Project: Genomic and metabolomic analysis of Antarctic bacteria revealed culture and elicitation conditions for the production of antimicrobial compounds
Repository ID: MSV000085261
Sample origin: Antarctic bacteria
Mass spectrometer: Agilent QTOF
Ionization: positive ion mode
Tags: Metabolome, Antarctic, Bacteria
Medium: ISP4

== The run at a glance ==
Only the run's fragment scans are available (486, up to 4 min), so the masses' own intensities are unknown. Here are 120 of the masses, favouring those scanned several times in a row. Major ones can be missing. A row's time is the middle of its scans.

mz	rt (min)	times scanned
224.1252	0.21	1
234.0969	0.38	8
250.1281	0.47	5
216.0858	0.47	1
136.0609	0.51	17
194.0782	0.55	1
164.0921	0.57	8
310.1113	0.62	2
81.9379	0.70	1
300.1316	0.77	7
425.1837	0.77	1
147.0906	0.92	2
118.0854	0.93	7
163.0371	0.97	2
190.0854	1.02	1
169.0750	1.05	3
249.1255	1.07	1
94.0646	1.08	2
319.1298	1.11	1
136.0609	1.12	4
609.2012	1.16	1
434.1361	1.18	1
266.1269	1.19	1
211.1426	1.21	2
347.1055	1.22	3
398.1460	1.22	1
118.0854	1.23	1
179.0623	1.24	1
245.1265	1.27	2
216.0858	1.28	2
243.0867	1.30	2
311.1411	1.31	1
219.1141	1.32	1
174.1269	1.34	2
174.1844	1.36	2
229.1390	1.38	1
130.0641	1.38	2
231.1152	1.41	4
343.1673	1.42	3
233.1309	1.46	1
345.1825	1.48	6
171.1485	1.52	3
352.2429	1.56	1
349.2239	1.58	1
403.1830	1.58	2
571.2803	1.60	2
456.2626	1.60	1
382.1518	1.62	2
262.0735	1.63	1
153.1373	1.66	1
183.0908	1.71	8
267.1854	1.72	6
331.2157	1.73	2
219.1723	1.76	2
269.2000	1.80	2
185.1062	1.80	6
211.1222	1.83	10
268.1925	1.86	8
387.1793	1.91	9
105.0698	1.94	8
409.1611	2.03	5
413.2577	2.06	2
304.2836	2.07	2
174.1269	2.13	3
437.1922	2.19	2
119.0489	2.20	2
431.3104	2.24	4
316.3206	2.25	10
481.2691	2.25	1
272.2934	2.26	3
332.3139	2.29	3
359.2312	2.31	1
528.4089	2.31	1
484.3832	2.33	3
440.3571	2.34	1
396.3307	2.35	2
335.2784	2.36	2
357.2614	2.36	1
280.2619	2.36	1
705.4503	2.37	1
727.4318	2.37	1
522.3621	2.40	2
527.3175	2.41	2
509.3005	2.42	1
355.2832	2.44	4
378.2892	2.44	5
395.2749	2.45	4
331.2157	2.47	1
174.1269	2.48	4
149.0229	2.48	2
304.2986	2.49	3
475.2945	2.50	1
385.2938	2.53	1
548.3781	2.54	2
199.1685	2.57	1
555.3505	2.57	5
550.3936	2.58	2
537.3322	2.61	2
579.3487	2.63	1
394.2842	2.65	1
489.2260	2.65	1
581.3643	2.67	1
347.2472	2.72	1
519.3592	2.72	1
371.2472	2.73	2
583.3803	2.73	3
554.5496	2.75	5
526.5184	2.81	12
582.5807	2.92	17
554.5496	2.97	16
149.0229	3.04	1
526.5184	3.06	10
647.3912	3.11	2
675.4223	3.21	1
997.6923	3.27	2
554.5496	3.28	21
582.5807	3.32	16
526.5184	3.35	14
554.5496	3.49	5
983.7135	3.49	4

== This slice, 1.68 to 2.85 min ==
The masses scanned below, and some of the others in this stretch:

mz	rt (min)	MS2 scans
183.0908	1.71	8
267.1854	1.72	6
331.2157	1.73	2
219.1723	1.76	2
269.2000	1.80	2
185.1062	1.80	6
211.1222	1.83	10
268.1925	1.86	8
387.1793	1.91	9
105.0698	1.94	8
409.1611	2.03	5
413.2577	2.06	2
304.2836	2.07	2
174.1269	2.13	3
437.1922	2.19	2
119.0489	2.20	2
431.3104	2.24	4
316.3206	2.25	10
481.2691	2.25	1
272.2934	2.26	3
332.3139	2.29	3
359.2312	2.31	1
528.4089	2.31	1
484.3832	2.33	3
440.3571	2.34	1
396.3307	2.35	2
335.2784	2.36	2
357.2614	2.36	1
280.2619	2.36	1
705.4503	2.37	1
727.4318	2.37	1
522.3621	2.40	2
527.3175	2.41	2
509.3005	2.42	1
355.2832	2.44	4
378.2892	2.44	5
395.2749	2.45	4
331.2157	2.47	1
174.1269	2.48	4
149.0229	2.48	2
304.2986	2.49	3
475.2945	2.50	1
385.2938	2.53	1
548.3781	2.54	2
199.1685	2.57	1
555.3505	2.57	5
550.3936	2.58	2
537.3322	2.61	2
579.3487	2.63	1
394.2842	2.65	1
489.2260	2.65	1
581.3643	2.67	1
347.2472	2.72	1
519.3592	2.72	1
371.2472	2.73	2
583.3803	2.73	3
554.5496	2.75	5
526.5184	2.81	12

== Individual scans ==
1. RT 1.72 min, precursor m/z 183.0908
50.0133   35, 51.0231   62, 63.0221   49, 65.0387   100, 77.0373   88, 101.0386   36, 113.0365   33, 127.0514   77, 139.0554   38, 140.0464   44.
Ion C12H11N2+, likely [M+H]+ of C12H10N2; structure open.
Possible structures for C12H10N2 [M+H]+ (probability):
- 5,10-dihydrophenazine, c1ccc2c(c1)Nc1ccccc1N2: 22%
- not listed: 78%
Assigned peaks:
- 51.0231 = C4H3+ loss of C8H8N2
- 63.0221 = C5H3+ loss of C7H8N2
- 65.0387 = C5H5+ loss of C7H6N2
- 77.0373 = C6H5+ loss of C6H6N2
- 101.0386 = C8H5+ loss of C4H6N2

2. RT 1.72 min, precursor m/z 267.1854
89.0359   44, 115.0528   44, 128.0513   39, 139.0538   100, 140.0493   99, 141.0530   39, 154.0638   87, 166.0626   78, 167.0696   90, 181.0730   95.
Likely calcium adduct ion: CaC14H29NO+.

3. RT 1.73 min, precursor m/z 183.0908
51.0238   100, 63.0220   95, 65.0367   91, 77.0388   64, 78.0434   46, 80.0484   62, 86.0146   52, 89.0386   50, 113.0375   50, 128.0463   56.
Ion C12H11N2+, likely [M+H]+ of C12H10N2; structure open.
Possible structures for C12H10N2 [M+H]+ (probability):
- 5,10-dihydrophenazine, c1ccc2c(c1)Nc1ccccc1N2: 15%
- 9H-carbazol-3-amine, Nc1ccc2[nH]c3ccccc3c2c1: 3%
- not listed: 82%
Assigned peaks:
- 51.0238 = C4H3+ loss of C8H8N2
- 63.0220 = C5H3+ loss of C7H8N2
- 65.0367 = C5H5+ loss of C7H6N2
- 77.0388 = C6H5+ loss of C6H6N2
- 80.0484 = C5H6N+ loss of C7H5N
- 89.0386 = C7H5+ loss of C5H6N2
- 113.0375 = C9H5+ loss of C3H6N2

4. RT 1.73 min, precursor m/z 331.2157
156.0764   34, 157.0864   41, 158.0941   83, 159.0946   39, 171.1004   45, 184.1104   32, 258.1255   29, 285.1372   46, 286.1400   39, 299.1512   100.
Tentative composition C23H27N2+. This scan alone may not settle the call. Much of the strong signal is not assigned to this ion.

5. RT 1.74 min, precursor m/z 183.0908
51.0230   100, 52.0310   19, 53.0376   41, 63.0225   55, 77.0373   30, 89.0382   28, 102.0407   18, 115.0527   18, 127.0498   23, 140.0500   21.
Ion C12H11N2+, likely [M+H]+ of C12H10N2; structure open.
Possible structures for C12H10N2 [M+H]+ (probability):
- 5,10-dihydrophenazine, c1ccc2c(c1)Nc1ccccc1N2: 7%
- 9H-carbazol-3-amine, Nc1ccc2[nH]c3ccccc3c2c1: 5%
- not listed: 88%
Assigned peaks:
- 51.0230 = C4H3+ loss of C8H8N2
- 53.0376 = C4H5+ loss of C8H6N2
- 63.0225 = C5H3+ loss of C7H8N2
- 77.0373 = C6H5+ loss of C6H6N2
- 89.0382 = C7H5+ loss of C5H6N2
- 115.0527 = C9H7+ loss of C3H4N2
- 140.0500 = C10H6N+ loss of C2H5N

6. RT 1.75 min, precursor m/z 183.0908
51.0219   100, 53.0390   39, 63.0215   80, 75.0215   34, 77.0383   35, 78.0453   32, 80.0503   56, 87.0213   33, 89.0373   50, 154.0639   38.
Ion C12H11N2+, likely [M+H]+ of C12H10N2; structure open.
Possible structures for C12H10N2 [M+H]+ (probability):
- 5,10-dihydrophenazine, c1ccc2c(c1)Nc1ccccc1N2: 7%
- 9H-carbazol-3-amine, Nc1ccc2[nH]c3ccccc3c2c1: 5%
- not listed: 88%
Assigned peaks:
- 51.0219 = C4H3+ loss of C8H8N2
- 53.0390 = C4H5+ loss of C8H6N2
- 63.0215 = C5H3+ loss of C7H8N2
- 77.0383 = C6H5+ loss of C6H6N2
- 80.0503 = C5H6N+ loss of C7H5N
- 89.0373 = C7H5+ loss of C5H6N2
- 154.0639 = C11H8N+ loss of CH3N

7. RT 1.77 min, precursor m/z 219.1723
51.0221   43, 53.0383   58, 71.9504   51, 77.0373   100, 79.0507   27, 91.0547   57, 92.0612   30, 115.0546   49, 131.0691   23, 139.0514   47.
Composition C15H23O+; not identified further. This scan alone may not settle the call.
Assigned peaks:
- 51.0221 = C4H3+ loss of C11H20O
- 53.0383 = C4H5+ loss of C11H18O
- 77.0373 = C6H5+ loss of C9H18O
- 91.0547 = C7H7+ loss of C8H16O
- 115.0546 = C9H7+

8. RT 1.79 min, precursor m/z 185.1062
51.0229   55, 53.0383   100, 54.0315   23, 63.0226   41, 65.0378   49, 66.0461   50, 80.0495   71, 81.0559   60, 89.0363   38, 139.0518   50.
Ion C12H13N2+, likely [M+H]+ of C12H12N2; structure open.
Assigned peaks:
- 51.0229 = C4H3+ loss of C8H10N2
- 53.0383 = C4H5+ loss of C8H8N2
- 63.0226 = C5H3+ loss of C7H10N2
- 65.0378 = C5H5+ loss of C7H8N2
- 80.0495 = C5H6N+ loss of C7H7N

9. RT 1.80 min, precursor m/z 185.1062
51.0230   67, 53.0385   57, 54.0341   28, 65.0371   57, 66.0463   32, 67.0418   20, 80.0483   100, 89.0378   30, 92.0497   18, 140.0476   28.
Ion C12H13N2+, likely [M+H]+ of C12H12N2; structure open.
Assigned peaks:
- 51.0230 = C4H3+ loss of C8H10N2
- 53.0385 = C4H5+ loss of C8H8N2
- 54.0341 = C3H4N+ loss of C9H9N
- 65.0371 = C5H5+ loss of C7H8N2
- 80.0483 = C5H6N+ loss of C7H7N
- 89.0378 = C7H5+ loss of C5H8N2
- 92.0497 = C6H6N+ loss of C6H7N
- 140.0476 = C10H6N+ loss of C2H7N

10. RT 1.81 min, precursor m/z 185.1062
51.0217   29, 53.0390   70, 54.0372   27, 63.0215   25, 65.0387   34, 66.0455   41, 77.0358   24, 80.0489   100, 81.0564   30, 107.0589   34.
Ion C12H13N2+, likely [M+H]+ of C12H12N2; structure open.
Assigned peaks:
- 51.0217 = C4H3+ loss of C8H10N2
- 53.0390 = C4H5+ loss of C8H8N2
- 63.0215 = C5H3+ loss of C7H10N2
- 65.0387 = C5H5+ loss of C7H8N2
- 80.0489 = C5H6N+ loss of C7H7N
- 107.0589 = C6H7N2+ loss of C6H6

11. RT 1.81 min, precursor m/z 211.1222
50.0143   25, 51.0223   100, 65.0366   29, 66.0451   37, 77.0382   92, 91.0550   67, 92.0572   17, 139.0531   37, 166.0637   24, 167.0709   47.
Ion C14H15N2+, likely [M+H]+ of C14H14N2; structure open.
Possible structures for C14H14N2 [M+H]+ (probability):
- N,N-diphenylaziridin-1-amine, c1ccc(N(c2ccccc2)N2CC2)cc1: 7%
- 2-ethenyl-1,1-diphenylhydrazine, C=CNN(c1ccccc1)c1ccccc1: 5%
- not listed: 88%
Assigned peaks:
- 51.0223 = C4H3+ loss of C10H12N2
- 77.0382 = C6H5+ loss of C8H10N2
- 91.0550 = C7H7+ loss of C7H8N2
- 139.0531 = C11H7+ loss of C3H8N2
- 166.0637 = C12H8N+ loss of C2H7N

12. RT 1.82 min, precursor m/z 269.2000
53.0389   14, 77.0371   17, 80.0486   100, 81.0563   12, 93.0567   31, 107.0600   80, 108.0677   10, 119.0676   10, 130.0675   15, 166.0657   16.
Likely 6PPD, CC(C)CC(C)Nc1ccc(Nc2ccccc2)cc1 (C18H24N2, [M+H]+). Likely class: Organonitrogen compounds.
Possible structures for C18H24N2 [M+H]+ (probability):
- 6PPD, CC(C)CC(C)Nc1ccc(Nc2ccccc2)cc1: 86%
- 4-N-hexan-2-yl-1-N-phenylbenzene-1,4-diamine, CCCCC(C)Nc1ccc(Nc2ccccc2)cc1: 4%
- not listed: 10%
Assigned peaks:
- 53.0389 = C4H5+
- 77.0371 = C6H5+ phenyl
- 80.0486 = C5H6N+ loss of C13H19N
- 107.0600 = C6H7N2+ loss of C12H18

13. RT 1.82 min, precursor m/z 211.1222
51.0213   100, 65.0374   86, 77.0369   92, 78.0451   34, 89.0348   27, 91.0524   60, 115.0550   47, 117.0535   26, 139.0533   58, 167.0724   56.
Ion C14H15N2+, likely [M+H]+ of C14H14N2; structure open.
Possible structures for C14H14N2 [M+H]+ (probability):
- N,N-diphenylaziridin-1-amine, c1ccc(N(c2ccccc2)N2CC2)cc1: 7%
- 2-ethenyl-1,1-diphenylhydrazine, C=CNN(c1ccccc1)c1ccccc1: 5%
- not listed: 88%
Assigned peaks:
- 51.0213 = C4H3+ loss of C10H12N2
- 65.0374 = C5H5+ loss of C9H10N2
- 77.0369 = C6H5+ loss of C8H10N2
- 91.0524 = C7H7+ loss of C7H8N2
- 115.0550 = C9H7+ loss of C5H8N2
- 139.0533 = C11H7+ loss of C3H8N2

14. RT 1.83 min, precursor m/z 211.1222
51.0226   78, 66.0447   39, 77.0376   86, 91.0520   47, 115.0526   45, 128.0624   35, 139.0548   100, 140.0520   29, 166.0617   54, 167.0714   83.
Ion C14H15N2+, likely [M+H]+ of C14H14N2; structure open.
Possible structures for C14H14N2 [M+H]+ (probability):
- N,N-diphenylaziridin-1-amine, c1ccc(N(c2ccccc2)N2CC2)cc1: 7%
- 2-ethenyl-1,1-diphenylhydrazine, C=CNN(c1ccccc1)c1ccccc1: 5%
- not listed: 88%
Assigned peaks:
- 51.0226 = C4H3+ loss of C10H12N2
- 77.0376 = C6H5+ loss of C8H10N2
- 115.0526 = C9H7+ loss of C5H8N2
- 139.0548 = C11H7+ loss of C3H8N2

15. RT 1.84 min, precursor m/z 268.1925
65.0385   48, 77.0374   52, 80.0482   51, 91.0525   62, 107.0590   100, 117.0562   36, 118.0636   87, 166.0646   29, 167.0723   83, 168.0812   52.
Fragments with one fitting formula: 65.0385 C5H5+.

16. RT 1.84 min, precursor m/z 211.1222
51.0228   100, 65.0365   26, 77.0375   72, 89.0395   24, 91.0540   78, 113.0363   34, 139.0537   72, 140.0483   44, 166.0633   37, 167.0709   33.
Ion C14H15N2+, likely [M+H]+ of C14H14N2; structure open.
Possible structures for C14H14N2 [M+H]+ (probability):
- N,N-diphenylaziridin-1-amine, c1ccc(N(c2ccccc2)N2CC2)cc1: 7%
- 2-ethenyl-1,1-diphenylhydrazine, C=CNN(c1ccccc1)c1ccccc1: 5%
- not listed: 88%
Assigned peaks:
- 51.0228 = C4H3+ loss of C10H12N2
- 77.0375 = C6H5+ loss of C8H10N2
- 89.0395 = C7H5+ loss of C7H10N2
- 91.0540 = C7H7+ loss of C7H8N2
- 139.0537 = C11H7+ loss of C3H8N2
- 140.0483 = C10H6N+ loss of C4H9N
- 166.0633 = C12H8N+ loss of C2H7N

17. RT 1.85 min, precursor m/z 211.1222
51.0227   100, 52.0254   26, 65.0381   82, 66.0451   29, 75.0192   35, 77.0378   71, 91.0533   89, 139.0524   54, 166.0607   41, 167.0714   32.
Ion C14H15N2+, likely [M+H]+ of C14H14N2; structure open.
Possible structures for C14H14N2 [M+H]+ (probability):
- N,N-diphenylaziridin-1-amine, c1ccc(N(c2ccccc2)N2CC2)cc1: 7%
- 2-ethenyl-1,1-diphenylhydrazine, C=CNN(c1ccccc1)c1ccccc1: 5%
- not listed: 88%
Assigned peaks:
- 51.0227 = C4H3+ loss of C10H12N2
- 65.0381 = C5H5+ loss of C9H10N2
- 77.0378 = C6H5+ loss of C8H10N2
- 91.0533 = C7H7+ loss of C7H8N2
- 139.0524 = C11H7+ loss of C3H8N2

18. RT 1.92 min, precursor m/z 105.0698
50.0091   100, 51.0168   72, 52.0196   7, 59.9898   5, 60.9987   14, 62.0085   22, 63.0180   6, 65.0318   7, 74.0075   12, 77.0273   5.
Composition C8H9+; not identified further. Much of the strong signal is not assigned to this ion.

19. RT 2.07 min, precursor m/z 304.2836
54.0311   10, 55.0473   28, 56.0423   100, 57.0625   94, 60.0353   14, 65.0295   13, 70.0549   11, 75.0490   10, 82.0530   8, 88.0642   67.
Tentative composition C17H38NO3+. This ion alone may not settle the call. Much of the strong signal is not assigned to this ion.

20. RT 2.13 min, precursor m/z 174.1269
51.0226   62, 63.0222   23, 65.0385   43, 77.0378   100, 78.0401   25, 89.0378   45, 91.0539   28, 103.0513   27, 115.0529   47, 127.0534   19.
Composition C12H16N+; not identified further.
Assigned peaks:
- 51.0226 = C4H3+ loss of C8H13N
- 63.0222 = C5H3+ loss of C7H13N
- 65.0385 = C5H5+ loss of C7H11N
- 77.0378 = C6H5+ loss of C6H11N
- 89.0378 = C7H5+ loss of C5H11N
- 91.0539 = C7H7+ loss of C5H9N
- 115.0529 = C9H7+ loss of C3H9N

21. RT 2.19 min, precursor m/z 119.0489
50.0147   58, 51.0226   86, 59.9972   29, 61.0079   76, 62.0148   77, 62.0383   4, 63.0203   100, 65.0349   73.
Ion C8H7O+, likely [M+H]+ of C8H6O; structure open.
Assigned peaks:
- 51.0226 = C4H3+ loss of C4H4O

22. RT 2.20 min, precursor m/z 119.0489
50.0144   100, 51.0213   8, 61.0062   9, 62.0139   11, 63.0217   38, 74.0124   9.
Composition C8H7O+; not identified further.
Assigned peaks:
- 51.0213 = C4H3+ loss of C4H4O
- 63.0217 = C5H3+ loss of C3H4O

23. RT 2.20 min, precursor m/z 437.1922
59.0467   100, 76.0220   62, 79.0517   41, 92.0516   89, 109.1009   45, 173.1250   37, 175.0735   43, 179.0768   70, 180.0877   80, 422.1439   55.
Tentative composition C24H30NaO6+. This scan alone may not settle the call. Much of the strong signal is not assigned to this ion.

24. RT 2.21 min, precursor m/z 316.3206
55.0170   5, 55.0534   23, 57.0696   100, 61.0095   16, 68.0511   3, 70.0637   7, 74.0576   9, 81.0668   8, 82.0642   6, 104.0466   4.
Composition C19H42NO2+; not identified further.
Possible structures for C19H38O2 [M+NH4]+ (probability):
- pristanate, CC(C)CCCC(C)CCCC(C)CCCC(C)C(=O)O: 17%
- FA 19:0, CCCCCCCCCCCCCCCCCCC(=O)O: 4%
- not listed: 79%
Assigned peaks:
- 55.0170 = C3H3O+
- 55.0534 = C4H7+
- 57.0696 = C4H9+

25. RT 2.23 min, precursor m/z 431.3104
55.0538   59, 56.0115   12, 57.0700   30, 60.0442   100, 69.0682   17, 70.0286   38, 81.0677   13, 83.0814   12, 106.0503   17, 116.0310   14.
Ion C22H43N2O6+, likely [M+H]+ of C22H42N2O6; structure open.
Assigned peaks:
- 55.0538 = C4H7+
- 56.0115 = C2H2NO+
- 57.0700 = C4H9+
- 60.0442 = C2H6NO+
- 69.0682 = C5H9+
- 70.0286 = C3H4NO+
- 106.0503 = C3H8NO3+

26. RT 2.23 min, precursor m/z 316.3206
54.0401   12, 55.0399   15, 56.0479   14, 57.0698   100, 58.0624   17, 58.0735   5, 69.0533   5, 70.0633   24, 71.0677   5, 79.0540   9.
Composition C19H42NO2+; not identified further.
Possible structures for C19H41NO2 [M+H]+ (probability):
- 2-[2-hydroxyethyl(pentadecyl)amino]ethanol, CCCCCCCCCCCCCCCN(CCO)CCO: 26%
- not listed: 74%
Assigned peaks:
- 56.0479 = C3H6N+
- 57.0698 = C4H9+
- 70.0633 = C4H8N+
- 79.0540 = C6H7+

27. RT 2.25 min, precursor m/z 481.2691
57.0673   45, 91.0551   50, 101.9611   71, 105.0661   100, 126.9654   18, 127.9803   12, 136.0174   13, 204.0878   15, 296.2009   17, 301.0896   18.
Tentative composition C24H43NaO6P+. This ion alone may not settle the call.
Assigned peaks:
- 91.0551 = C7H7+

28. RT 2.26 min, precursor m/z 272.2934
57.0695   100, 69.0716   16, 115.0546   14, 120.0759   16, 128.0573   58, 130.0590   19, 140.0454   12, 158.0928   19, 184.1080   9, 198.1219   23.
Tentative composition C17H38NO+. This scan alone may not settle the call. Much of the strong signal is not assigned to this ion.

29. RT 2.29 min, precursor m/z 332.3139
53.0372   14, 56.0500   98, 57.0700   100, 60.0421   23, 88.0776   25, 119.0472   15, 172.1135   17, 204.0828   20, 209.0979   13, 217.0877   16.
Composition C19H42NO3+; not identified further. Likely class: Organonitrogen compounds. This scan alone may not settle the call.
Possible structures for C19H41NO3 [M+H]+ (probability):
- CCCCCCCCCCCCCCC[N+]([O-])(CCO)CCO (in silico): 11%
- 2-[3-dodecoxypropyl(2-hydroxyethyl)amino]ethanol, CCCCCCCCCCCCOCCCN(CCO)CCO: 4%
- CCCCCCCCCCCCCCOCN(CCO)CCO (in silico): 3%
- not listed: 82%
Assigned peaks:
- 53.0372 = C4H5+
- 56.0500 = C3H6N+
- 57.0700 = C4H9+

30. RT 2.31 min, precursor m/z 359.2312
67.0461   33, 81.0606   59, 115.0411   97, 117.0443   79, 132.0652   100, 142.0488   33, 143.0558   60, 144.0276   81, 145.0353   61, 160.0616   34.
Ion C21H31N2O3+, likely [M+H]+ of C21H30N2O3; structure open. This scan alone may not settle the call.
Possible structures for C21H30N2O3 [M+H]+ (probability):
- CCCCCCCCC(=O)NC(Cc1c[nH]c2ccccc12)C(=O)OC (in silico): 16%
- not listed: 84%
Assigned peaks:
- 117.0443 = C7H5N2+
- 132.0652 = C5H10NO3+
- 142.0488 = C6H8NO3+

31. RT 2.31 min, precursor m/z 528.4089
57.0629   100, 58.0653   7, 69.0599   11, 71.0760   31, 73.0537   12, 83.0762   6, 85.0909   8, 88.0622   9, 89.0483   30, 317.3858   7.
Tentative composition C26H58NO9+. This scan alone may not settle the call. Much of the strong signal is not assigned to this ion.

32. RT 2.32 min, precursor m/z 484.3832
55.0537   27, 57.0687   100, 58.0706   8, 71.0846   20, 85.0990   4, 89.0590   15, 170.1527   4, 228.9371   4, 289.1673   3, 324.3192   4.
Ion C24H54NO8+, likely [M+NH4]+ of C24H50O8; structure open. Likely class: Organooxygen compounds.
Possible structures for C24H50O8 [M+NH4]+ (probability):
- CCCCCCCCCCOCCOCCOCCOCCOCCOCCOCCO: 50%
- CC(C)CCCCCCCOCCOCCOCCOCCOCCOCCOCCO: 5%
- CCCCCCCCOCCOCCOCCOCCOCCOCCOCCOCC: 4%
- not listed: 41%
Assigned peaks:
- 55.0537 = C4H7+
- 57.0687 = C4H9+
- 71.0846 = C5H11+
- 89.0590 = C4H9O2+

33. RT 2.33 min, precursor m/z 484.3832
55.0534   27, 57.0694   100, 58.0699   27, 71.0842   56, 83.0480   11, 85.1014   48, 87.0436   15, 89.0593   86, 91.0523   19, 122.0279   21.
Ion C24H54NO8+, likely [M+NH4]+ of C24H50O8; structure open. Likely class: Organooxygen compounds.
Possible structures for C24H50O8 [M+NH4]+ (probability):
- CCCCCCCCCCOCCOCCOCCOCCOCCOCCOCCO: 50%
- CC(C)CCCCCCCOCCOCCOCCOCCOCCOCCOCCO: 5%
- CCCCCCCCOCCOCCOCCOCCOCCOCCOCCOCC: 4%
- not listed: 41%
Assigned peaks:
- 55.0534 = C4H7+
- 57.0694 = C4H9+
- 71.0842 = C5H11+
- 83.0480 = C5H7O+
- 85.1014 = C6H13+
- 87.0436 = C4H7O2+
- 89.0593 = C4H9O2+
- 91.0523 = C7H7+

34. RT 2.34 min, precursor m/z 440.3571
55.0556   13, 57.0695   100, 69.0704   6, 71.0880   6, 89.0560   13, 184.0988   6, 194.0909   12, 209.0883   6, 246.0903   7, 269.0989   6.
Tentatively CCCCCCCCCCOCCOCCOCCOCCOCCOCCO or a related isomer (C22H46O7, [M+NH4]+). This scan alone may not settle the call.
Assigned peaks:
- 55.0556 = C4H7+
- 57.0695 = C4H9+
- 69.0704 = C5H9+

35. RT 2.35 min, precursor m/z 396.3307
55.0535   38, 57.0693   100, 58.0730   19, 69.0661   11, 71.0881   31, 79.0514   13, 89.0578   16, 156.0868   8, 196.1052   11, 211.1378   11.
Ion C20H46NO6+, likely [M+NH4]+ of C20H42O6; structure open. This scan alone may not settle the call.
Possible structures for C20H42O6 [M+NH4]+ (probability):
- 2-[2-[2-[2-(2-decoxyethoxy)ethoxy]ethoxy]ethoxy]ethanol, CCCCCCCCCCOCCOCCOCCOCCOCCO: 27%
- CCCCCCC(C)CCOCCOCCOCCOCCOCCO: 4%
- not listed: 69%
Assigned peaks:
- 55.0535 = C4H7+
- 57.0693 = C4H9+
- 89.0578 = C4H9O2+

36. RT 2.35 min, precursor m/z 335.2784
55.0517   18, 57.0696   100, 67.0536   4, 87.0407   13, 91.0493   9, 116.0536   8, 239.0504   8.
Tentative composition C18H39O5+.
Possible structures for C18H38O5 [M+H]+ (probability):
- 2-[2-[2-(2-decoxyethoxy)ethoxy]ethoxy]ethanol, CCCCCCCCCCOCCOCCOCCOCCO: 11%
- not listed: 89%
Assigned peaks:
- 57.0696 = C4H9+
- 67.0536 = C5H7+

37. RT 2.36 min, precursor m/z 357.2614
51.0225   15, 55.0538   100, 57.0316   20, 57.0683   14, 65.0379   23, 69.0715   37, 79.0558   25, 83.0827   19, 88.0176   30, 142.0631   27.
Ion C20H37O5+, likely [M+H]+ of C20H36O5; structure open. This scan alone may not settle the call.
Assigned peaks:
- 51.0225 = C4H3+
- 55.0538 = C4H7+
- 57.0683 = C4H9+
- 65.0379 = C5H5+

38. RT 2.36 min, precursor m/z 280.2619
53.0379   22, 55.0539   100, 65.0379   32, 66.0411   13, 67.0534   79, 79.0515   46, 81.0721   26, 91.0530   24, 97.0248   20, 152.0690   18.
Tentative composition C18H34NO+. This scan alone may not settle the call.
Assigned peaks:
- 53.0379 = C4H5+
- 55.0539 = C4H7+
- 65.0379 = C5H5+
- 67.0534 = C5H7+
- 91.0530 = C7H7+

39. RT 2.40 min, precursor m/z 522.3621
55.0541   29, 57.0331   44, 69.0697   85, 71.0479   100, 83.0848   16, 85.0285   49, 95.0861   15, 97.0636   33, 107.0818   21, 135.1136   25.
Ion C26H52NO9+, likely [M+NH4]+ of C26H48O9; structure open. Likely class: Fatty Acyls.
Assigned peaks:
- 55.0541 = C4H7+
- 57.0331 = C3H5O+
- 69.0697 = C5H9+
- 71.0479 = C4H7O+
- 83.0848 = C6H11+
- 85.0285 = C4H5O2+
- 95.0861 = C7H11+
- 97.0636 = C6H9O+

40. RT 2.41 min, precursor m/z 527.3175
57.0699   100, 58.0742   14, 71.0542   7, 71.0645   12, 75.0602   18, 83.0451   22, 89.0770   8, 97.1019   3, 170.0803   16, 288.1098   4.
Elutes with scan 39, and together they fit one molecule, C26H48O9, as [M+NH4]+ there and [M+Na]+ here. The ion is then C26H48NaO9+.
Assigned peaks:
- 57.0699 = C4H9+
- 83.0451 = C3H8NaO+

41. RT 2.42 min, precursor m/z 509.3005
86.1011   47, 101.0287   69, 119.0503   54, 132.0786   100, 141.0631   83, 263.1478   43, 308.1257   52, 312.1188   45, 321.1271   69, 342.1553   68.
No annotation.

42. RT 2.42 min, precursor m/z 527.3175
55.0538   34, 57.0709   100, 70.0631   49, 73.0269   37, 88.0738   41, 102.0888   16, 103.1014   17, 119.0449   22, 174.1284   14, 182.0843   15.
Comes out with scan 39, and together they fit one molecule, C26H48O9, as [M+NH4]+ there and [M+Na]+ here. That would make the ion C26H48NaO9+.

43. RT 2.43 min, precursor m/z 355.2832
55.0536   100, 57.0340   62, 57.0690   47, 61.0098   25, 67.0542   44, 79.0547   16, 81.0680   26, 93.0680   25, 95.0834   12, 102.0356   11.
Composition C21H39O4+; not identified further.
Assigned peaks:
- 55.0536 = C4H7+
- 57.0340 = C3H5O+
- 57.0690 = C4H9+
- 67.0542 = C5H7+
- 79.0547 = C6H7+
- 81.0680 = C6H9+
- 93.0680 = C7H9+

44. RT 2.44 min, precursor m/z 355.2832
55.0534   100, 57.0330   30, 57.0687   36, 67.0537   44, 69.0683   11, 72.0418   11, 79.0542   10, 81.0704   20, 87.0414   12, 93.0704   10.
Composition C21H39O4+; not identified further.
Assigned peaks:
- 55.0534 = C4H7+
- 57.0330 = C3H5O+
- 57.0687 = C4H9+
- 67.0537 = C5H7+
- 69.0683 = C5H9+
- 79.0542 = C6H7+
- 81.0704 = C6H9+
- 93.0704 = C7H9+

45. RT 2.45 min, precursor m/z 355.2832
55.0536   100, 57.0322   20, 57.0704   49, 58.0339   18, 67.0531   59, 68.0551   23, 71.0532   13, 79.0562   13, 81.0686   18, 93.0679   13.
Composition C21H39O4+; not identified further.
Assigned peaks:
- 55.0536 = C4H7+
- 57.0322 = C3H5O+
- 57.0704 = C4H9+
- 67.0531 = C5H7+
- 81.0686 = C6H9+

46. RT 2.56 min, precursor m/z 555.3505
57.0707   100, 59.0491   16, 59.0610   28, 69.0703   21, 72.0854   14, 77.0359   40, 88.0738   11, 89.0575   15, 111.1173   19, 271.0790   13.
Ion C28H52NaO9+, likely [M+Na]+ of C28H52O9; structure open. This ion alone may not settle the call.
Assigned peaks:
- 57.0707 = C4H9+
- 59.0491 = C3H7O+
- 69.0703 = C5H9+
- 111.1173 = C8H15+

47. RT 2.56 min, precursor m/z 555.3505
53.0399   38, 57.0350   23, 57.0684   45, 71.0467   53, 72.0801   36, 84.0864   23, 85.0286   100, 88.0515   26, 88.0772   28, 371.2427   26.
Ion C28H52NaO9+, likely [M+Na]+ of C28H52O9; structure open. This ion alone may not settle the call.
Assigned peaks:
- 53.0399 = C4H5+
- 57.0684 = C4H9+
- 85.0286 = C4H5O2+

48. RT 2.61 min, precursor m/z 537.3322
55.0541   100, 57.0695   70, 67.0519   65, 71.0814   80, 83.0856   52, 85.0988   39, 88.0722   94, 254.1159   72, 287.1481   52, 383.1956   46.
Fragments with one fitting formula: 83.0856 C6H11+, 57.0695 C4H9+, 55.0541 C4H7+.

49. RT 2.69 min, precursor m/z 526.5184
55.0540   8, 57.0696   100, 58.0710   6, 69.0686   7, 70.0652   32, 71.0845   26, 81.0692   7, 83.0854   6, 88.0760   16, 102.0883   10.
Composition C33H68NO3+; not identified further.
Assigned peaks:
- 55.0540 = C4H7+
- 57.0696 = C4H9+
- 69.0686 = C5H9+
- 71.0845 = C5H11+
- 81.0692 = C6H9+
- 83.0854 = C6H11+

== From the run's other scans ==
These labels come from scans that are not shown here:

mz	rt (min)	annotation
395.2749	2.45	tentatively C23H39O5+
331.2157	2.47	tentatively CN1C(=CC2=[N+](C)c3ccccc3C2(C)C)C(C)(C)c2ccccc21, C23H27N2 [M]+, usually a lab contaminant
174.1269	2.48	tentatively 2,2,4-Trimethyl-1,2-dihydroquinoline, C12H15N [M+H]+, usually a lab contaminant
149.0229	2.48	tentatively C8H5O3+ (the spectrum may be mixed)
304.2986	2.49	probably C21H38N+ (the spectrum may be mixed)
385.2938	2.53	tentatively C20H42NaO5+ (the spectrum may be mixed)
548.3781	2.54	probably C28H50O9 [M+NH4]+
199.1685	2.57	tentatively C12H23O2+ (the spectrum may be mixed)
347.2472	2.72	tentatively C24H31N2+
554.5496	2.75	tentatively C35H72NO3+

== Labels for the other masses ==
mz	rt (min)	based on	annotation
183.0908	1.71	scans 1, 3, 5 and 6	probably C12H10N2 [M+H]+
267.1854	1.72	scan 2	probably a calcium adduct ion
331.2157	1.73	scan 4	tentatively C23H27N2+ (the spectrum may be mixed)
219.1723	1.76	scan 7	probably C15H23O+
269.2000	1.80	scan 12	likely 6PPD, C18H24N2 [M+H]+, usually a lab contaminant
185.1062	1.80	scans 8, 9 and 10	probably C12H12N2 [M+H]+
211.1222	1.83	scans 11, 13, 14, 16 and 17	probably C14H14N2 [M+H]+
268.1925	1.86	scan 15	unlabelled
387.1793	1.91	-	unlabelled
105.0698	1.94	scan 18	probably C8H9+ (the spectrum may be mixed)
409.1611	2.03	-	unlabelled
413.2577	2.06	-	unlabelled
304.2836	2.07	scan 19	tentatively C17H38NO3+ (the spectrum may be mixed)
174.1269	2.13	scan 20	C12H16N+
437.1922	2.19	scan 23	tentatively C24H30NaO6+ (the spectrum may be mixed)
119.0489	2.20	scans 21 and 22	probably C8H6O [M+H]+
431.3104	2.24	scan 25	probably C22H42N2O6 [M+H]+
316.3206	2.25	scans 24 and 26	C19H42NO2+
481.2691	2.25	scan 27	tentatively C24H43NaO6P+
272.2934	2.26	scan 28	tentatively C17H38NO+ (the spectrum may be mixed)
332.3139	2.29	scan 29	probably C19H42NO3+
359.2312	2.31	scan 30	probably C21H30N2O3 [M+H]+
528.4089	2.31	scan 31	tentatively C26H58NO9+ (the spectrum may be mixed)
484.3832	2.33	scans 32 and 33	probably C24H50O8 [M+NH4]+
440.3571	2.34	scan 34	tentatively CCCCCCCCCCOCCOCCOCCOCCOCCOCCO or an isomer, C22H46O7 [M+NH4]+, usually a lab contaminant
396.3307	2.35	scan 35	probably C20H42O6 [M+NH4]+
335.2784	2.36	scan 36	tentatively C18H39O5+
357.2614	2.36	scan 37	probably C20H36O5 [M+H]+
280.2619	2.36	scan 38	tentatively C18H34NO+
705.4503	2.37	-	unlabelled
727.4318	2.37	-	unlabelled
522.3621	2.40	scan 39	probably C26H48O9 [M+NH4]+
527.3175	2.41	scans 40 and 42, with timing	probably [M+Na]+ of the molecule that gives 522.3621 (C26H48O9)
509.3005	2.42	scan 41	unlabelled
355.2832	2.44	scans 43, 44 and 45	C21H39O4+
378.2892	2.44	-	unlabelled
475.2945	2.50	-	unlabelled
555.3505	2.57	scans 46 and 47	probably C28H52O9 [M+Na]+
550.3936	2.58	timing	probably [M+NH4]+ of the molecule that gives 555.3505 (C28H52O9)
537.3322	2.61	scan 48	unlabelled
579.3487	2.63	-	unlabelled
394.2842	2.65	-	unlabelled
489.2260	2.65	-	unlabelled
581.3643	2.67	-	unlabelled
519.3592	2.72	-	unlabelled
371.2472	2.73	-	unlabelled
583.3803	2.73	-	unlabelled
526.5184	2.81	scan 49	C33H68NO3+

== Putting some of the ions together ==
- At 2.40 min, 2 masses probably come from one molecule, C26H48O9: 522.3621 [M+NH4]+ and 527.3175 [M+Na]+.
- At 2.57 min, 2 masses probably come from one molecule, C28H52O9: 555.3505 [M+Na]+ and 550.3936 [M+NH4]+.